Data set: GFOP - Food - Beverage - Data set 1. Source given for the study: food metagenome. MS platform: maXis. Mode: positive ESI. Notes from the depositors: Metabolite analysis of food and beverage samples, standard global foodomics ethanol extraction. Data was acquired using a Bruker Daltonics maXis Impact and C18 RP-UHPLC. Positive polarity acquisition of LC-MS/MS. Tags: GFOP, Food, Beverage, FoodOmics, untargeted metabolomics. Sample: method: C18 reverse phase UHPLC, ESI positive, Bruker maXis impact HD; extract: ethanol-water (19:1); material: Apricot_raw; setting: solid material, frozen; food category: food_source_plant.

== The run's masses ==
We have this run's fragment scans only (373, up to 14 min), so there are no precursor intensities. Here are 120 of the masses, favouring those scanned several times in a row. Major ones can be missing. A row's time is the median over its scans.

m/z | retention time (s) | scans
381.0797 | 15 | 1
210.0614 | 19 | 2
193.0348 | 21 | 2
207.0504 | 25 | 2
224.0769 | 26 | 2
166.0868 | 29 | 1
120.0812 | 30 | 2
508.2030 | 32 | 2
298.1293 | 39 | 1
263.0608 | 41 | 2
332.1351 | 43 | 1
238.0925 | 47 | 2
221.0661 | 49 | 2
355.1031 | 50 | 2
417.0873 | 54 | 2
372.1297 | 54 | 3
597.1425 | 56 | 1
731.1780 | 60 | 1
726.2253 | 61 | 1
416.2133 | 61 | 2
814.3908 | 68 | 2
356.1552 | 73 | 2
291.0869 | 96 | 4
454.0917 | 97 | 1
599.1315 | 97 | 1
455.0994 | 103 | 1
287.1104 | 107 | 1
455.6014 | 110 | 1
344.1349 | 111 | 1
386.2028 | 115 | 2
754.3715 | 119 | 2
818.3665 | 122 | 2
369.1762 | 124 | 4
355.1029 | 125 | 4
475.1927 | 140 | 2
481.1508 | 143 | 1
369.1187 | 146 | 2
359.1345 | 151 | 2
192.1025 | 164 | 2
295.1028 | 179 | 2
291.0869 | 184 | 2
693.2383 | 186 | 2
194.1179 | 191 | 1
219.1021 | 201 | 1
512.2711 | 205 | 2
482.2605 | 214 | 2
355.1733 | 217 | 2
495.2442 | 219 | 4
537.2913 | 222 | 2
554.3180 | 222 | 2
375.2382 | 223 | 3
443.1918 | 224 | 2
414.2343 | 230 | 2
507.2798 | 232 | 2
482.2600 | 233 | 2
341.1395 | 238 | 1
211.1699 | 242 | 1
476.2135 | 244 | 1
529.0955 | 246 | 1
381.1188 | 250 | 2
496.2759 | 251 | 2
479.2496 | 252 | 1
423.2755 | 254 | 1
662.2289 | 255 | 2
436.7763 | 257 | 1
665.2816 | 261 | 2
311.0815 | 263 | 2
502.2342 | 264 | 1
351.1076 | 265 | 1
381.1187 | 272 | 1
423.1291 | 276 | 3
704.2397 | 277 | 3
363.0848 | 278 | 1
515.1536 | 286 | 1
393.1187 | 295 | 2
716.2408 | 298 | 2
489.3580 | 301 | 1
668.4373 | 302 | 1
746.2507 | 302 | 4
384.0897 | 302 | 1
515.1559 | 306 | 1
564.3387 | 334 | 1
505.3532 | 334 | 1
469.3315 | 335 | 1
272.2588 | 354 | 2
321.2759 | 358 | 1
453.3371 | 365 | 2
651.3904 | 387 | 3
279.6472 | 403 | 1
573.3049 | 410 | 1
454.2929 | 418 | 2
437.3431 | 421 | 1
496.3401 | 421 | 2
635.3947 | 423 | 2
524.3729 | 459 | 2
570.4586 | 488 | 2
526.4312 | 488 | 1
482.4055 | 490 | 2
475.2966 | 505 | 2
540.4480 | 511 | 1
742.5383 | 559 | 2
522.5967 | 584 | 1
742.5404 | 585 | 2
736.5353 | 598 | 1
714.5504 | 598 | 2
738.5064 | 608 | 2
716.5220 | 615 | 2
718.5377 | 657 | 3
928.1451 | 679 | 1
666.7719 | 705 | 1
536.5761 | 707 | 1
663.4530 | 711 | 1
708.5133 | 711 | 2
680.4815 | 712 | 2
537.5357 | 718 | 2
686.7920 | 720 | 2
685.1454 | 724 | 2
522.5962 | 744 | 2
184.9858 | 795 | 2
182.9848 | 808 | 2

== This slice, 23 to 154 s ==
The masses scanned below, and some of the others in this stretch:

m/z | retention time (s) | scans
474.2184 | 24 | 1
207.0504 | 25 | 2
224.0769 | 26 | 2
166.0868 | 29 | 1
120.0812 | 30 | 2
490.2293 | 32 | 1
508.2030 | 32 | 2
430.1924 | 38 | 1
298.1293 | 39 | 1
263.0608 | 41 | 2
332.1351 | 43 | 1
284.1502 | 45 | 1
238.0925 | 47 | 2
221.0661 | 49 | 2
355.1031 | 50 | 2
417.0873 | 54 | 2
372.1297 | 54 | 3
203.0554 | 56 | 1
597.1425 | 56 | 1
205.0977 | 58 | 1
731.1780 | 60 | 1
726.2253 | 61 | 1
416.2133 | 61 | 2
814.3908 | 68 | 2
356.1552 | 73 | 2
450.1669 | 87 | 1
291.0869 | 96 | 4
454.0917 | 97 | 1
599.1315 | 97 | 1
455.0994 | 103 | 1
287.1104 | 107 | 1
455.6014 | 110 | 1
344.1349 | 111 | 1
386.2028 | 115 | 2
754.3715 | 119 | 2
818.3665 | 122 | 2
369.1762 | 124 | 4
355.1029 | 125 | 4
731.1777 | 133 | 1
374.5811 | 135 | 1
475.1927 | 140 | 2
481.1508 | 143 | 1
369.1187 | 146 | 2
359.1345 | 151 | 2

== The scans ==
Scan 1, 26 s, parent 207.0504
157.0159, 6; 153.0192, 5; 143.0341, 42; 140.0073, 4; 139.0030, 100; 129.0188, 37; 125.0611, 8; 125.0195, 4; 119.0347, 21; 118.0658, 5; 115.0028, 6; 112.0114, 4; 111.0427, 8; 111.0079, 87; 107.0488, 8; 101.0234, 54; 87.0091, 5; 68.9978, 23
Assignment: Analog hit: Citric acid | O=C(O)CC(O)(CC(=O)O)C(=O)O | [M+H]+ | delta +14.0157 | +CH2. Likely C7H10O7, observed as [M+H]+. The scaffold is a hypothesis.
Peak formulas, by exact mass:
- 68.9978: C3HO2+ loss of C4H10O5
- 101.0234: C4H5O3+ loss of C3H6O4
- 111.0079: C5H3O3+
- 115.0028: C4H3O4+ loss of C3H8O3
- 129.0188: C5H5O4+ loss of C2H6O3
- 143.0341: C6H7O4+ loss of CH2O2 + H2O
- 153.0192: C7H5O4+ loss of 3 H2O

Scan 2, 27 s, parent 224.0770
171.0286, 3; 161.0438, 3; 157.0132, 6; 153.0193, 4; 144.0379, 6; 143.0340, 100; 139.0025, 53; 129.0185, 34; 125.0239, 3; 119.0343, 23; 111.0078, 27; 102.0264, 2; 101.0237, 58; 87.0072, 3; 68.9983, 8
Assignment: Appears at about the same time as scan 1, and together they fit one molecule, C7H10O7, as [M+H]+ there and [M+NH4]+ here. The ion is then C7H14NO7+.
Peak formulas, by exact mass:
- 101.0237: C4H5O3+ loss of C3H9NO4
- 111.0078: C5H3O3+
- 119.0343: C4H7O4+ loss of C3H7NO3
- 129.0185: C5H5O4+
- 143.0340: C6H7O4+
- 157.0132: C6H5O5+
Possible structures for C7H10O7 [M+NH4]+ (probability):
- 3-Hydroxy-3-(methoxycarbonyl)pentanedioic acid, COC(=O)C(O)(CC(=O)O)CC(=O)O: 27%
- 2-hydroxy-2-(2-methoxy-2-oxoethyl)butanedioic acid, COC(=O)CC(O)(CC(=O)O)C(=O)O: 7%
- something else: 66%

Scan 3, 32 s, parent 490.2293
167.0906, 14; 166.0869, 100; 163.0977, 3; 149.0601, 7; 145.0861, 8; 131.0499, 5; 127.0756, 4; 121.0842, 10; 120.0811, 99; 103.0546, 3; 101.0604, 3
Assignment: Best ion formula, uncertain: C21H33N5NaO7+. This ion alone may not settle the call. (p = 0.55).
Peak formulas, by exact mass:
- 120.0811: C8H10N+
- 127.0756: C7H11O2+
- 131.0499: C9H7O+
- 145.0861: C7H13O3+
- 149.0601: C9H9O2+
- 166.0869: C9H12NO2+

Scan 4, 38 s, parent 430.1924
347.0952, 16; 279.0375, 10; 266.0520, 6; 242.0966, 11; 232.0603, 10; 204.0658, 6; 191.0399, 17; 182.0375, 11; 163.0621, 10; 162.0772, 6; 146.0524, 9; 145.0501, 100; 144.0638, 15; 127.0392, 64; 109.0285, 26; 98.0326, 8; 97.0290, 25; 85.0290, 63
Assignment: Ion formula C16H32NO12+; adduct and structure open. (p = 0.98).
Peak formulas, by exact mass:
- 85.0290: C4H5O2+
- 97.0290: C5H5O2+
- 109.0285: C6H5O2+
- 127.0392: C6H7O3+
- 145.0501: C6H9O4+
- 162.0772: C6H12NO4+
- 204.0658: C11H10NO3+
- 232.0603: C12H10NO4+

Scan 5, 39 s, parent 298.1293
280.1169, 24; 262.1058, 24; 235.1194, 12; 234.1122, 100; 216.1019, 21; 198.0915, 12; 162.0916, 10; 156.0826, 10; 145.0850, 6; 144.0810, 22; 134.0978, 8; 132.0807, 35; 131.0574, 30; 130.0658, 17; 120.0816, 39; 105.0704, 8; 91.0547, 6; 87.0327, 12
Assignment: Likely formula C14H19NO6 ([M+H]+, ion C14H20NO6+). (p = 0.98). Likely class: Carboxylic acids and derivatives.
Peak formulas, by exact mass:
- 91.0547: C7H7+
- 105.0704: C8H9+ loss of C6H11NO6
- 120.0816: C8H10N+ loss of C6H10O6
- 130.0658: C9H8N+ loss of C5H12O6
- 132.0807: C9H10N+ loss of C5H10O6
- 144.0810: C10H10N+ loss of C4H10O6
- 162.0916: C10H12NO+ loss of C4H8O5
- 198.0915: C13H12NO+
- 216.1019: C13H14NO2+
- 234.1122: C13H16NO3+ loss of CH2O2 + H2O
Possible structures for C14H19NO6 [M+H]+ (probability):
- O=C(O)C(Cc1ccccc1)NCC1(O)OCC(O)C1O: 28%
- O=CC(NC(Cc1ccccc1)C(=O)O)C(O)C(O)CO (in silico): 5%
- O=C(O)C(Cc1ccccc1)N=CC(O)C(O)C(O)CO (in silico): 3%
- something else: 64%

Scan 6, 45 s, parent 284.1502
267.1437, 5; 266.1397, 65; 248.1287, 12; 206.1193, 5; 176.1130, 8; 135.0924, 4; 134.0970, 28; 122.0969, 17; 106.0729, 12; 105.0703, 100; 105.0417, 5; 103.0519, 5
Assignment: Likely formula C14H21NO5 ([M+H]+, ion C14H22NO5+). (p = 0.97).
Peak formulas, by exact mass:
- 105.0703: C8H9+ loss of C6H13NO5
- 122.0969: C8H12N+ loss of C6H10O5
- 134.0970: C9H12N+ loss of C5H10O5
- 248.1287: C14H18NO3+ loss of 2 H2O
- 266.1397: C14H20NO4+ loss of H2O
Possible structures for C14H21NO5 [M+H]+ (probability):
- 3,4,5,6-tetrahydroxy-2-(2-phenylethylamino)hexanal, O=CC(NCCc1ccccc1)C(O)C(O)C(O)CO: 14%
- OCC1OC(O)(CNCCc2ccccc2)C(O)C1O (in silico): 5%
- OC1COC(O)(CNCCc2ccccc2)C(O)C1O (in silico): 5%
- OCC1(O)OC(CNCCc2ccccc2)C(O)C1O: 3%
- something else: 73%

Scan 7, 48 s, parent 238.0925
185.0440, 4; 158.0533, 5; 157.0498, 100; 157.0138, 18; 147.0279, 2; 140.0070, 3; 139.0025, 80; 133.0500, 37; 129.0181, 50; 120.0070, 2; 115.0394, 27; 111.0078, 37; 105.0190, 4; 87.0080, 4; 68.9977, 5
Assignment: Likely formula C8H12O7 ([M+NH4]+, ion C8H16NO7+). (p = 1.00). Likely class: Carboxylic acids and derivatives.
Peak formulas, by exact mass:
- 68.9977: C3HO2+
- 87.0080: C3H3O3+ loss of C5H13NO4
- 105.0190: C3H5O4+ loss of C5H11NO3
- 111.0078: C5H3O3+
- 115.0394: C5H7O3+ loss of C3H9NO4
- 129.0181: C5H5O4+
- 133.0500: C5H9O4+ loss of C3H7NO3
- 157.0138: C6H5O5+
- 157.0498: C7H9O4+
- 185.0440: C8H9O5+ loss of 2 H2O + NH3
Possible structures for C8H12O7 [M+NH4]+ (probability):
- 2-(2-ethoxy-2-oxoethyl)-2-hydroxybutanedioic acid, CCOC(=O)CC(O)(CC(=O)O)C(=O)O: 24%
- 3-ethoxycarbonyl-3-hydroxypentanedioic acid, CCOC(=O)C(O)(CC(=O)O)CC(=O)O: 6%
- something else: 70%

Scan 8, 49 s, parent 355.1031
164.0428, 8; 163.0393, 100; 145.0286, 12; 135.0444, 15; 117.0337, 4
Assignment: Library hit: Chlorogenic Acid; C16H18O9; [M+H]+; O=C(C=Cc1ccc(O)c(O)c1)OC1CC(O)(C(=O)O)CC(O)C1O. The spectrum does not separate it from Cryptochlorogenic acid (O=C(C=Cc1ccc(O)c(O)c1)OC1C(O)CC(O)(C(=O)O)CC1O).
Peak formulas, by exact mass:
- 117.0337: C8H5O+
- 135.0444: C8H7O2+
- 145.0286: C9H5O2+
- 163.0393: C9H7O3+ loss of C7H12O6

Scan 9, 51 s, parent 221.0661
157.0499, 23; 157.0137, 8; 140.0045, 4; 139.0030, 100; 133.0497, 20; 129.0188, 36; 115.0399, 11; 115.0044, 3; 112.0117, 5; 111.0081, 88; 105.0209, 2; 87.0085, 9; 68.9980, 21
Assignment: Appears at about the same time as scan 7, and together they fit one molecule, C8H12O7, as [M+NH4]+ there and [M+H]+ here. That would make the ion C8H13O7+.
Peak formulas, by exact mass:
- 68.9980: C3HO2+ loss of C5H12O5
- 87.0085: C3H3O3+ loss of C5H10O4
- 111.0081: C5H3O3+
- 115.0399: C5H7O3+ loss of C3H6O4
- 129.0188: C5H5O4+ loss of C3H8O3
- 133.0497: C5H9O4+ loss of C3H4O3
- 157.0137: C6H5O5+
- 157.0499: C7H9O4+ loss of CH2O2 + H2O
Possible structures for C8H12O7 [M+H]+ (probability):
- 2-(2-ethoxy-2-oxoethyl)-2-hydroxybutanedioic acid, CCOC(=O)CC(O)(CC(=O)O)C(=O)O: 40%
- Citronensauredimethylester, COC(=O)CC(O)(CC(=O)OC)C(=O)O: 4%
- 3-ethoxycarbonyl-3-hydroxypentanedioic acid, CCOC(=O)C(O)(CC(=O)O)CC(=O)O: 3%
- something else: 53%

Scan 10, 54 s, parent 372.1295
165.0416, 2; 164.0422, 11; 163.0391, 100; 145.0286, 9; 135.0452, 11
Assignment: Appears at about the same time as scan 8, and together they fit one molecule, C16H18O9, as [M+H]+ there and [M+NH4]+ here. That would make the ion C16H22NO9+.
Peak formulas, by exact mass:
- 135.0452: C8H7O2+
- 145.0286: C9H5O2+
- 163.0391: C9H7O3+

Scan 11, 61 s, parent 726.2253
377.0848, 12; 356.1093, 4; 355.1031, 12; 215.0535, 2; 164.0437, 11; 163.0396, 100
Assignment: Ion formula C32H40NO18+; adduct and structure open. This ion alone may not settle the call. (p = 0.96).
Peak formulas, by exact mass:
- 163.0396: C9H7O3+
- 355.1031: C16H19O9+

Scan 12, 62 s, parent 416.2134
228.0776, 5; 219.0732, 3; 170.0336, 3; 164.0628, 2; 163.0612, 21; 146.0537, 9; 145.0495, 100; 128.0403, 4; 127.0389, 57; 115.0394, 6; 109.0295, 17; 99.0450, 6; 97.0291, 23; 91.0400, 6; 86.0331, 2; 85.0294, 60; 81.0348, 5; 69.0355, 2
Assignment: [M+NH4]+ of C16H30O11; a weak lead is CCCCOC1OC(CO)C(OC2OC(CO)C(O)C(O)C2O)C(O)C1O or something close to it. (p = 0.52).
Peak formulas, by exact mass:
- 85.0294: C4H5O2+
- 91.0400: C3H7O3+
- 97.0291: C5H5O2+
- 99.0450: C5H7O2+
- 109.0295: C6H5O2+
- 115.0394: C5H7O3+
- 127.0389: C6H7O3+
- 145.0495: C6H9O4+
- 163.0612: C6H11O5+
Possible structures for C16H30O11 [M+NH4]+ (probability):
- CCCCOC1OC(CO)C(OC2OC(CO)C(O)C(O)C2O)C(O)C1O: 34%
- something else: 66%

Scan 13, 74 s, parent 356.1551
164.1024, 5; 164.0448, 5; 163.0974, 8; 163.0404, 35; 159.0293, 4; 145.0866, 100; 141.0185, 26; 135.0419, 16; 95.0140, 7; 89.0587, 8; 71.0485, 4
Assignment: Likely formula C13H22O10 ([M+NH4]+, ion C13H26NO10+). (p = 0.96).
Peak formulas, by exact mass:
- 71.0485: C4H7O+
- 95.0140: C5H3O2+
- 141.0185: C6H5O4+
- 145.0866: C7H13O3+
- 159.0293: C6H7O5+
- 163.0974: C7H15O4+ loss of C6H11NO6

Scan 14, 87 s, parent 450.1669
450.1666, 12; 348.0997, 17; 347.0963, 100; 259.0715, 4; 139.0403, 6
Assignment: Best ion formula, uncertain: C17H30NaO12+. The selected precursor is its M+1 isotope peak. (p = 0.68)

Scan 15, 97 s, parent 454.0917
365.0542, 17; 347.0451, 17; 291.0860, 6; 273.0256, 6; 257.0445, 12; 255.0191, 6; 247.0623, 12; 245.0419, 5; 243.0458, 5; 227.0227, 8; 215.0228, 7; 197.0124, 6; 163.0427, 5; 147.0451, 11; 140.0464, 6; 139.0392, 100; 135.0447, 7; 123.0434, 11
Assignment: Formula candidates: C18H20N3O9S+, score 0.48. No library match.

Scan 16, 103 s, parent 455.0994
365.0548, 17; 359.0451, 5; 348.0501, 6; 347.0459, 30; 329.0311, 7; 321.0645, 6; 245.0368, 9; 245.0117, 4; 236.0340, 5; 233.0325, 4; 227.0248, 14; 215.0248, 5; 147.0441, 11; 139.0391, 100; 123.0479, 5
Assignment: Formula: undetermined. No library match.

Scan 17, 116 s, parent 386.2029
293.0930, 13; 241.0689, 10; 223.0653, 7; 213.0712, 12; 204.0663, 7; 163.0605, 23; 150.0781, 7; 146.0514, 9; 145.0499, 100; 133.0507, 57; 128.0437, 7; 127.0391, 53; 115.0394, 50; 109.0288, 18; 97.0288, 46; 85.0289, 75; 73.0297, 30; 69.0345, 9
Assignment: Likely formula C15H28O10 ([M+NH4]+, ion C15H32NO10+). (p = 0.97).
Peak formulas, by exact mass:
- 69.0345: C4H5O+
- 85.0289: C4H5O2+
- 97.0288: C5H5O2+
- 109.0288: C6H5O2+
- 115.0394: C5H7O3+
- 127.0391: C6H7O3+
- 133.0507: C5H9O4+
- 145.0499: C6H9O4+
- 163.0605: C6H11O5+
- 204.0663: C11H10NO3+
Possible structures for C15H28O10 [M+NH4]+ (probability):
- CCCCOC1OC(COC2OCC(O)C(O)C2O)C(O)C(O)C1O (in silico): 7%
- CCC(C)OC1OC(COC2OCC(O)C(O)C2O)C(O)C(O)C1O (in silico): 5%
- CC(C)COC1OC(COC2OCC(O)C(O)C2O)C(O)C(O)C1O (in silico): 4%
- something else: 84%

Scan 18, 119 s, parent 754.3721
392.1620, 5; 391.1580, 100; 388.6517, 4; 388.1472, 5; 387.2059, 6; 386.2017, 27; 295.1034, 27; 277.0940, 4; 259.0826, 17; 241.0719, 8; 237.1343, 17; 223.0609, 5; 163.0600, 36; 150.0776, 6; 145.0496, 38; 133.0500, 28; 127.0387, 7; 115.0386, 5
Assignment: Appears at about the same time as scan 17, and together they fit one molecule, C15H28O10, as [M+NH4]+ there and [2M+NH4]+ here. So this ion is probably C30H60NO20+.
Peak formulas, by exact mass:
- 115.0386: C5H7O3+
- 127.0387: C6H7O3+
- 133.0500: C5H9O4+
- 145.0496: C6H9O4+
- 163.0600: C6H11O5+
- 223.0609: C11H11O5+
- 237.1343: C10H21O6+
- 241.0719: C11H13O6+
- 259.0826: C11H15O7+
- 277.0940: C11H17O8+
- 295.1034: C11H19O9+
- 386.2017: C15H32NO10+
- 388.1472: C13H26NO12+
- 391.1580: C27H21NO2+•

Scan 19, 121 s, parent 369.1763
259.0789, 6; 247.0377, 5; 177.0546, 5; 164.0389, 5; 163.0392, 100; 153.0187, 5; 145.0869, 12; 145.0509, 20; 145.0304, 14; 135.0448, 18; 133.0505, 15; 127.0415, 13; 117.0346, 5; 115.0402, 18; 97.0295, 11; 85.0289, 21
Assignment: Low-mass fragments fit 145.0869 C7H13O3+, 97.0295 C5H5O2+, 85.0289 C4H5O2+. Formula: undetermined. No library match.

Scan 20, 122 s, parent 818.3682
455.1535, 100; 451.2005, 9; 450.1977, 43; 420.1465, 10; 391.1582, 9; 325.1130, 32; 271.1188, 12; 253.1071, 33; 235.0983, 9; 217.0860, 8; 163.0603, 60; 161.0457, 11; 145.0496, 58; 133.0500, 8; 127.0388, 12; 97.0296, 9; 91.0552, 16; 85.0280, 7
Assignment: Low-mass fragments fit 97.0296 C5H5O2+, 91.0552 C7H7+, 85.0280 C4H5O2+. Formula: undetermined. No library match.

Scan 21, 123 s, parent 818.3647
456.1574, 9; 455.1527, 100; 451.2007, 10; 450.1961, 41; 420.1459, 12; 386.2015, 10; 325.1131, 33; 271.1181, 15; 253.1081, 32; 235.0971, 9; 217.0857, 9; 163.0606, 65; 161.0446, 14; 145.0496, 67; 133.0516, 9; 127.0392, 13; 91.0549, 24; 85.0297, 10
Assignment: Low-mass fragments fit 91.0549 C7H7+. Formula: undetermined. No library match.

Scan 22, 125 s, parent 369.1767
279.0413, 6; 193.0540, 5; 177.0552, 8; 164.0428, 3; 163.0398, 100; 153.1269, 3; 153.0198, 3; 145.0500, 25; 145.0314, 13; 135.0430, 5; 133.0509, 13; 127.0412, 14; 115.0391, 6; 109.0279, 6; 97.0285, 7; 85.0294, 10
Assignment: Low-mass fragments fit 115.0391 C5H7O3+, 85.0294 C4H5O2+. Formula: undetermined. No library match.

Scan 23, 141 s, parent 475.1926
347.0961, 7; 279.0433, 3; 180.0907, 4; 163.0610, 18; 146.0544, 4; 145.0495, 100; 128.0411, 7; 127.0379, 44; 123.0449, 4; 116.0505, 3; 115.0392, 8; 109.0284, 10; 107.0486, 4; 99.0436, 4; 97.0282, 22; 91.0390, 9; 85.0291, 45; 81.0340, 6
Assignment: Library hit: amygdalin; C20H27NO11; [M+NH4]+; N#CC(OC1OC(COC2OC(CO)C(O)C(O)C2O)C(O)C(O)C1O)c1ccccc1. No standard was run, so an isomer is possible.
Peak formulas, by exact mass:
- 81.0340: C5H5O+
- 85.0291: C4H5O2+
- 91.0390: C3H7O3+
- 97.0282: C5H5O2+
- 99.0436: C5H7O2+
- 107.0486: C7H7O+
- 109.0284: C6H5O2+
- 115.0392: C5H7O3+
- 145.0495: C6H9O4+
- 163.0610: C6H11O5+

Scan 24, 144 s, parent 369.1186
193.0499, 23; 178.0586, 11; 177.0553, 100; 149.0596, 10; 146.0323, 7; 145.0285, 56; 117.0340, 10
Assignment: [M+H]+ of C17H20O9: 3-O-Feruloylquinic acid, COc1cc(C=CC(=O)OC2CC(O)(C(=O)O)CC(O)C2O)ccc1O, or an isomer much like it. (p = 0.95).
Peak formulas, by exact mass:
- 117.0340: C8H5O+
- 145.0285: C9H5O2+
- 149.0596: C9H9O2+
- 177.0553: C10H9O3+ loss of C7H12O6
- 193.0499: C10H9O4+ loss of C7H12O5
Possible structures for C17H20O9 [M+H]+ (probability):
- 3-O-Feruloylquinic acid, COc1cc(C=CC(=O)OC2CC(O)(C(=O)O)CC(O)C2O)ccc1O: 34%
- COc1ccc(C=CC(=O)OC2CC(O)(C(=O)O)CC(O)C2O)cc1O: 8%
- 4-Feruloylquinic acid, COc1cc(C=CC(=O)OC2C(O)CC(O)(C(=O)O)CC2O)ccc1O: 4%
- something else: 54%

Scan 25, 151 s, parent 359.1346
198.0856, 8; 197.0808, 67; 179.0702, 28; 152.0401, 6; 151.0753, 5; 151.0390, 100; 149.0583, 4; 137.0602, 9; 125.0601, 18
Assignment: [M+H]+ of C16H22O9; a weak lead is COc1cc(C(=O)CCOC2OC(CO)C(O)C(O)C2O)ccc1O or something close to it. (p = 0.52).
Peak formulas, by exact mass:
- 125.0601: C7H9O2+
- 137.0602: C8H9O2+
- 151.0390: C8H7O3+
- 151.0753: C9H11O2+
- 179.0702: C10H11O3+ loss of C6H12O6
- 197.0808: C10H13O4+ loss of C6H10O5
Possible structures for C16H22O9 [M+H]+ (probability):
- COc1cc(C(=O)CCOC2OC(CO)C(O)C(O)C2O)ccc1O: 19%
- something else: 81%

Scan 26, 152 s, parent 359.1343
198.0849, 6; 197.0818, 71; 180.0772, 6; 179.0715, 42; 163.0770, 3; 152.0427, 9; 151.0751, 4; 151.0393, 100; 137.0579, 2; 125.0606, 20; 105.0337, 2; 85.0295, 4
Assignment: [M+H]+ of C16H22O9; a weak lead is COc1cc(C(=O)CCOC2OC(CO)C(O)C(O)C2O)ccc1O or something close to it. (p = 0.52).
Peak formulas, by exact mass:
- 125.0606: C7H9O2+
- 151.0393: C8H7O3+
- 151.0751: C9H11O2+
- 179.0715: C10H11O3+ loss of C6H12O6
- 197.0818: C10H13O4+ loss of C6H10O5
Possible structures for C16H22O9 [M+H]+ (probability):
- COc1cc(C(=O)CCOC2OC(CO)C(O)C(O)C2O)ccc1O: 19%
- something else: 81%

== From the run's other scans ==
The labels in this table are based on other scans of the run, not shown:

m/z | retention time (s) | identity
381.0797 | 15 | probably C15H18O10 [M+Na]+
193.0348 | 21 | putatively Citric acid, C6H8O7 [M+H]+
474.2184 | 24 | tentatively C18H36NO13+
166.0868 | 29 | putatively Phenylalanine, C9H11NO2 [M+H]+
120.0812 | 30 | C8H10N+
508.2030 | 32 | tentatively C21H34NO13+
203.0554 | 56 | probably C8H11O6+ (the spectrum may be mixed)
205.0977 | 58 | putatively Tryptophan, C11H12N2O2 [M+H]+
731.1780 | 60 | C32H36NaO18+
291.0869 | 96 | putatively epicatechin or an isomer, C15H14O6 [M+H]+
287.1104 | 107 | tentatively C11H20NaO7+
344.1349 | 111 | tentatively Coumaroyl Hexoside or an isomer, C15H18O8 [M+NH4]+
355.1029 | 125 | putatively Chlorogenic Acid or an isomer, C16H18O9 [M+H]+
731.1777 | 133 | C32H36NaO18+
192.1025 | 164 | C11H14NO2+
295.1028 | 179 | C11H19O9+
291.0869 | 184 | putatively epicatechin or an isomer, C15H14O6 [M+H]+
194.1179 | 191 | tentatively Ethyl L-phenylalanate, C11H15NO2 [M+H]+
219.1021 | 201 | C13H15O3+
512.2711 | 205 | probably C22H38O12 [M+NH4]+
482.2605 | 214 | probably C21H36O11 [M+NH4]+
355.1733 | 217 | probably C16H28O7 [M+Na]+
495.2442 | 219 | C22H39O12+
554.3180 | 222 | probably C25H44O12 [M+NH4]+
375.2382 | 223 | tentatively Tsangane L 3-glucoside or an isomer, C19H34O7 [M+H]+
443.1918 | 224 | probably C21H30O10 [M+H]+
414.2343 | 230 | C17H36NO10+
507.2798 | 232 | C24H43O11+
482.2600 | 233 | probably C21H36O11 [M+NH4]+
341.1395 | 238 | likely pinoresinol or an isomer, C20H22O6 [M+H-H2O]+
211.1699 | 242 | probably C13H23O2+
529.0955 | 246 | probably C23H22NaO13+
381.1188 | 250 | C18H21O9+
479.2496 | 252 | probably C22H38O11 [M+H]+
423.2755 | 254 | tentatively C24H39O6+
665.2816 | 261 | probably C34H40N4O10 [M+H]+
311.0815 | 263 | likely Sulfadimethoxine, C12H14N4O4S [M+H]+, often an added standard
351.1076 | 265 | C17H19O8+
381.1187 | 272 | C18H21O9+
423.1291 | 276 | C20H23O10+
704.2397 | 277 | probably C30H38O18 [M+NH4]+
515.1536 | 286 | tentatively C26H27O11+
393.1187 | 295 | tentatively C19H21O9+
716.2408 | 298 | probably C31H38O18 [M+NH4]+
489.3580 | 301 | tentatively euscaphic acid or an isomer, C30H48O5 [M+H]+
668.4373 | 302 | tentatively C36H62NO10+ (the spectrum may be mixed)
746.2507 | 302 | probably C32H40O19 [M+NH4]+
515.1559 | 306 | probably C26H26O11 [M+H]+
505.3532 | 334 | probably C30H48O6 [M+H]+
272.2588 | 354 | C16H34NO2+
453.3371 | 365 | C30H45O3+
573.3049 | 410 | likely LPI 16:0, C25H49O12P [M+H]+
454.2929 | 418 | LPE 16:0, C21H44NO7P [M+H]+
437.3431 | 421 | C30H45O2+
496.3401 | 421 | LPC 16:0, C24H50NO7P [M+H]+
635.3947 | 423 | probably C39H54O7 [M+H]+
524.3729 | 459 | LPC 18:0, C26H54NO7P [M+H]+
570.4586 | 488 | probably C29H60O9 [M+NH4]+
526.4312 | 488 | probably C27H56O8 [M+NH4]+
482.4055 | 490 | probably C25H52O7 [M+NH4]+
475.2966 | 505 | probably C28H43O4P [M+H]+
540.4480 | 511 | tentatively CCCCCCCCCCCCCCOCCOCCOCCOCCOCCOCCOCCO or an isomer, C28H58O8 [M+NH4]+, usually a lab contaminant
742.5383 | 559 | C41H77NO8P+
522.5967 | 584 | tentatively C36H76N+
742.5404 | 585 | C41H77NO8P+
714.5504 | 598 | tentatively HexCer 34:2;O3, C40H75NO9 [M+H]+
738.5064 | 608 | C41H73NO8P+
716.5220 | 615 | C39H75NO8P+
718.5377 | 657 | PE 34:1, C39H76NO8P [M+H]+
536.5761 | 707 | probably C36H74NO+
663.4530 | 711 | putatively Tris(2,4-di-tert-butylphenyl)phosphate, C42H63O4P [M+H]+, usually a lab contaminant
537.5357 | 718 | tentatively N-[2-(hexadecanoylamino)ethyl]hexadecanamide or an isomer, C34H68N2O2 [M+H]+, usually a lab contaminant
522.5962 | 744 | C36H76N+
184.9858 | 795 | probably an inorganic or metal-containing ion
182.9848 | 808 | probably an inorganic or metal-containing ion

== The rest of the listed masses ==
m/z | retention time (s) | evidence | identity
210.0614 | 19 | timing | probably [M+NH4]+ of the molecule that gives 193.0348 (putatively Citric acid)
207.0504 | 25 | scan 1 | probably C7H10O7 [M+H]+
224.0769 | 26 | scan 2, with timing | probably [M+NH4]+ of the molecule that gives 207.0504 (C7H10O7)
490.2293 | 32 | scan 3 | tentatively C21H33N5NaO7+
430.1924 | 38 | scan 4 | C16H32NO12+
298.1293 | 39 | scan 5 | probably C14H19NO6 [M+H]+
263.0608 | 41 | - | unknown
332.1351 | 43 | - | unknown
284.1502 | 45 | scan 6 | probably C14H21NO5 [M+H]+
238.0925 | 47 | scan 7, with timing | probably [M+NH4]+ of the molecule that gives 221.0661 (C8H12O7)
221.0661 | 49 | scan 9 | probably C8H12O7 [M+H]+
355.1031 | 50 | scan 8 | putatively Chlorogenic Acid or an isomer, C16H18O9 [M+H]+
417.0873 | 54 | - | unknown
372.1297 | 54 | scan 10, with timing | probably [M+NH4]+ of the molecule that gives 355.1031 (putatively Chlorogenic Acid or an isomer)
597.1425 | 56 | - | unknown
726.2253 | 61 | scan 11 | probably C32H40NO18+
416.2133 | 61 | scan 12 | tentatively CCCCOC1OC(CO)C(OC2OC(CO)C(O)C(O)C2O)C(O)C1O or an isomer, C16H30O11 [M+NH4]+
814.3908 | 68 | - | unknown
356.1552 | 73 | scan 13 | probably C13H22O10 [M+NH4]+
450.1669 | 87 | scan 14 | perhaps an isotope peak of C17H30NaO12+
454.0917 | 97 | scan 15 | unknown
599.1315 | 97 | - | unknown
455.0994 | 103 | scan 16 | unknown
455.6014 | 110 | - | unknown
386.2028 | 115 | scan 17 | probably C15H28O10 [M+NH4]+
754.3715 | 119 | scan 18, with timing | probably [2M+NH4]+ of the molecule that gives 386.2028 (C15H28O10)
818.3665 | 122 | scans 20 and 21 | unknown
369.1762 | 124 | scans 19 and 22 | unknown
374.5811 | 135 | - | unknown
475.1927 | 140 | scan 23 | putatively amygdalin or an isomer, C20H27NO11 [M+NH4]+
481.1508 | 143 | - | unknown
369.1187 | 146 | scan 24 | 3-O-Feruloylquinic acid or an isomer, C17H20O9 [M+H]+
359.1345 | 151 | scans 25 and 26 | tentatively COc1cc(C(=O)CCOC2OC(CO)C(O)C(O)C2O)ccc1O or an isomer, C16H22O9 [M+H]+
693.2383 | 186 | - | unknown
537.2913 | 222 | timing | probably [M+H]+ of the molecule that gives 554.3180 (C25H44O12)
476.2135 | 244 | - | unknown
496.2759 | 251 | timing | probably [M+NH4]+ of the molecule that gives 479.2496 (C22H38O11)
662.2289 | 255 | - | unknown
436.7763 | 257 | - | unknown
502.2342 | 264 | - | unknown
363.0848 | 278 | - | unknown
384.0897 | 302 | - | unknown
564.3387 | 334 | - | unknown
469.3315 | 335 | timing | probably [M+H-2H2O]+ of the molecule that gives 505.3532 (C30H48O6)
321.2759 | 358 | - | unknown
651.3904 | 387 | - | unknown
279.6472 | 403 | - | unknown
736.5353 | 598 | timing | probably [M+Na]+ of the molecule that gives 714.5504 (tentatively HexCer 34:2;O3)
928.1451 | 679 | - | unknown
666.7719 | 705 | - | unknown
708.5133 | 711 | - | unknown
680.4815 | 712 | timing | probably [M+NH4]+ of the molecule that gives 663.4530 (putatively Tris(2,4-di-tert-butylphenyl)phosphate), usually a lab contaminant
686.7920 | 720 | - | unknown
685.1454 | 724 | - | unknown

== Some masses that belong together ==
- At 21 s, 2 masses probably come from one molecule, putatively Citric acid (C6H8O7): 193.0348 [M+H]+ and 210.0614 [M+NH4]+.
- At 25 s, 2 masses probably come from one molecule, C7H10O7: 207.0504 [M+H]+ and 224.0769 [M+NH4]+.
- At 49 s, 2 masses probably come from one molecule, C8H12O7: 221.0661 [M+H]+ and 238.0925 [M+NH4]+.
- At 50 s, 2 masses probably come from one molecule, putatively Chlorogenic Acid or an isomer (C16H18O9): 355.1031 [M+H]+ and 372.1297 [M+NH4]+.
- At 115 s, 2 masses probably come from one molecule, C15H28O10: 386.2028 [M+NH4]+ and 754.3715 [2M+NH4]+.
- At 222 s, 2 masses probably come from one molecule, C25H44O12: 554.3180 [M+NH4]+ and 537.2913 [M+H]+.
- At 252 s, 2 masses probably come from one molecule, C22H38O11: 479.2496 [M+H]+ and 496.2759 [M+NH4]+.
- At 334 s, 2 masses probably come from one molecule, C30H48O6: 505.3532 [M+H]+ and 469.3315 [M+H-2H2O]+.
- At 598 s, 2 masses probably come from one molecule, tentatively HexCer 34:2;O3 (C40H75NO9): 714.5504 [M+H]+ and 736.5353 [M+Na]+.
- At 711 s, 2 masses probably come from one molecule, putatively Tris(2,4-di-tert-butylphenyl)phosphate (C42H63O4P), usually a lab contaminant: 663.4530 [M+H]+ and 680.4815 [M+NH4]+.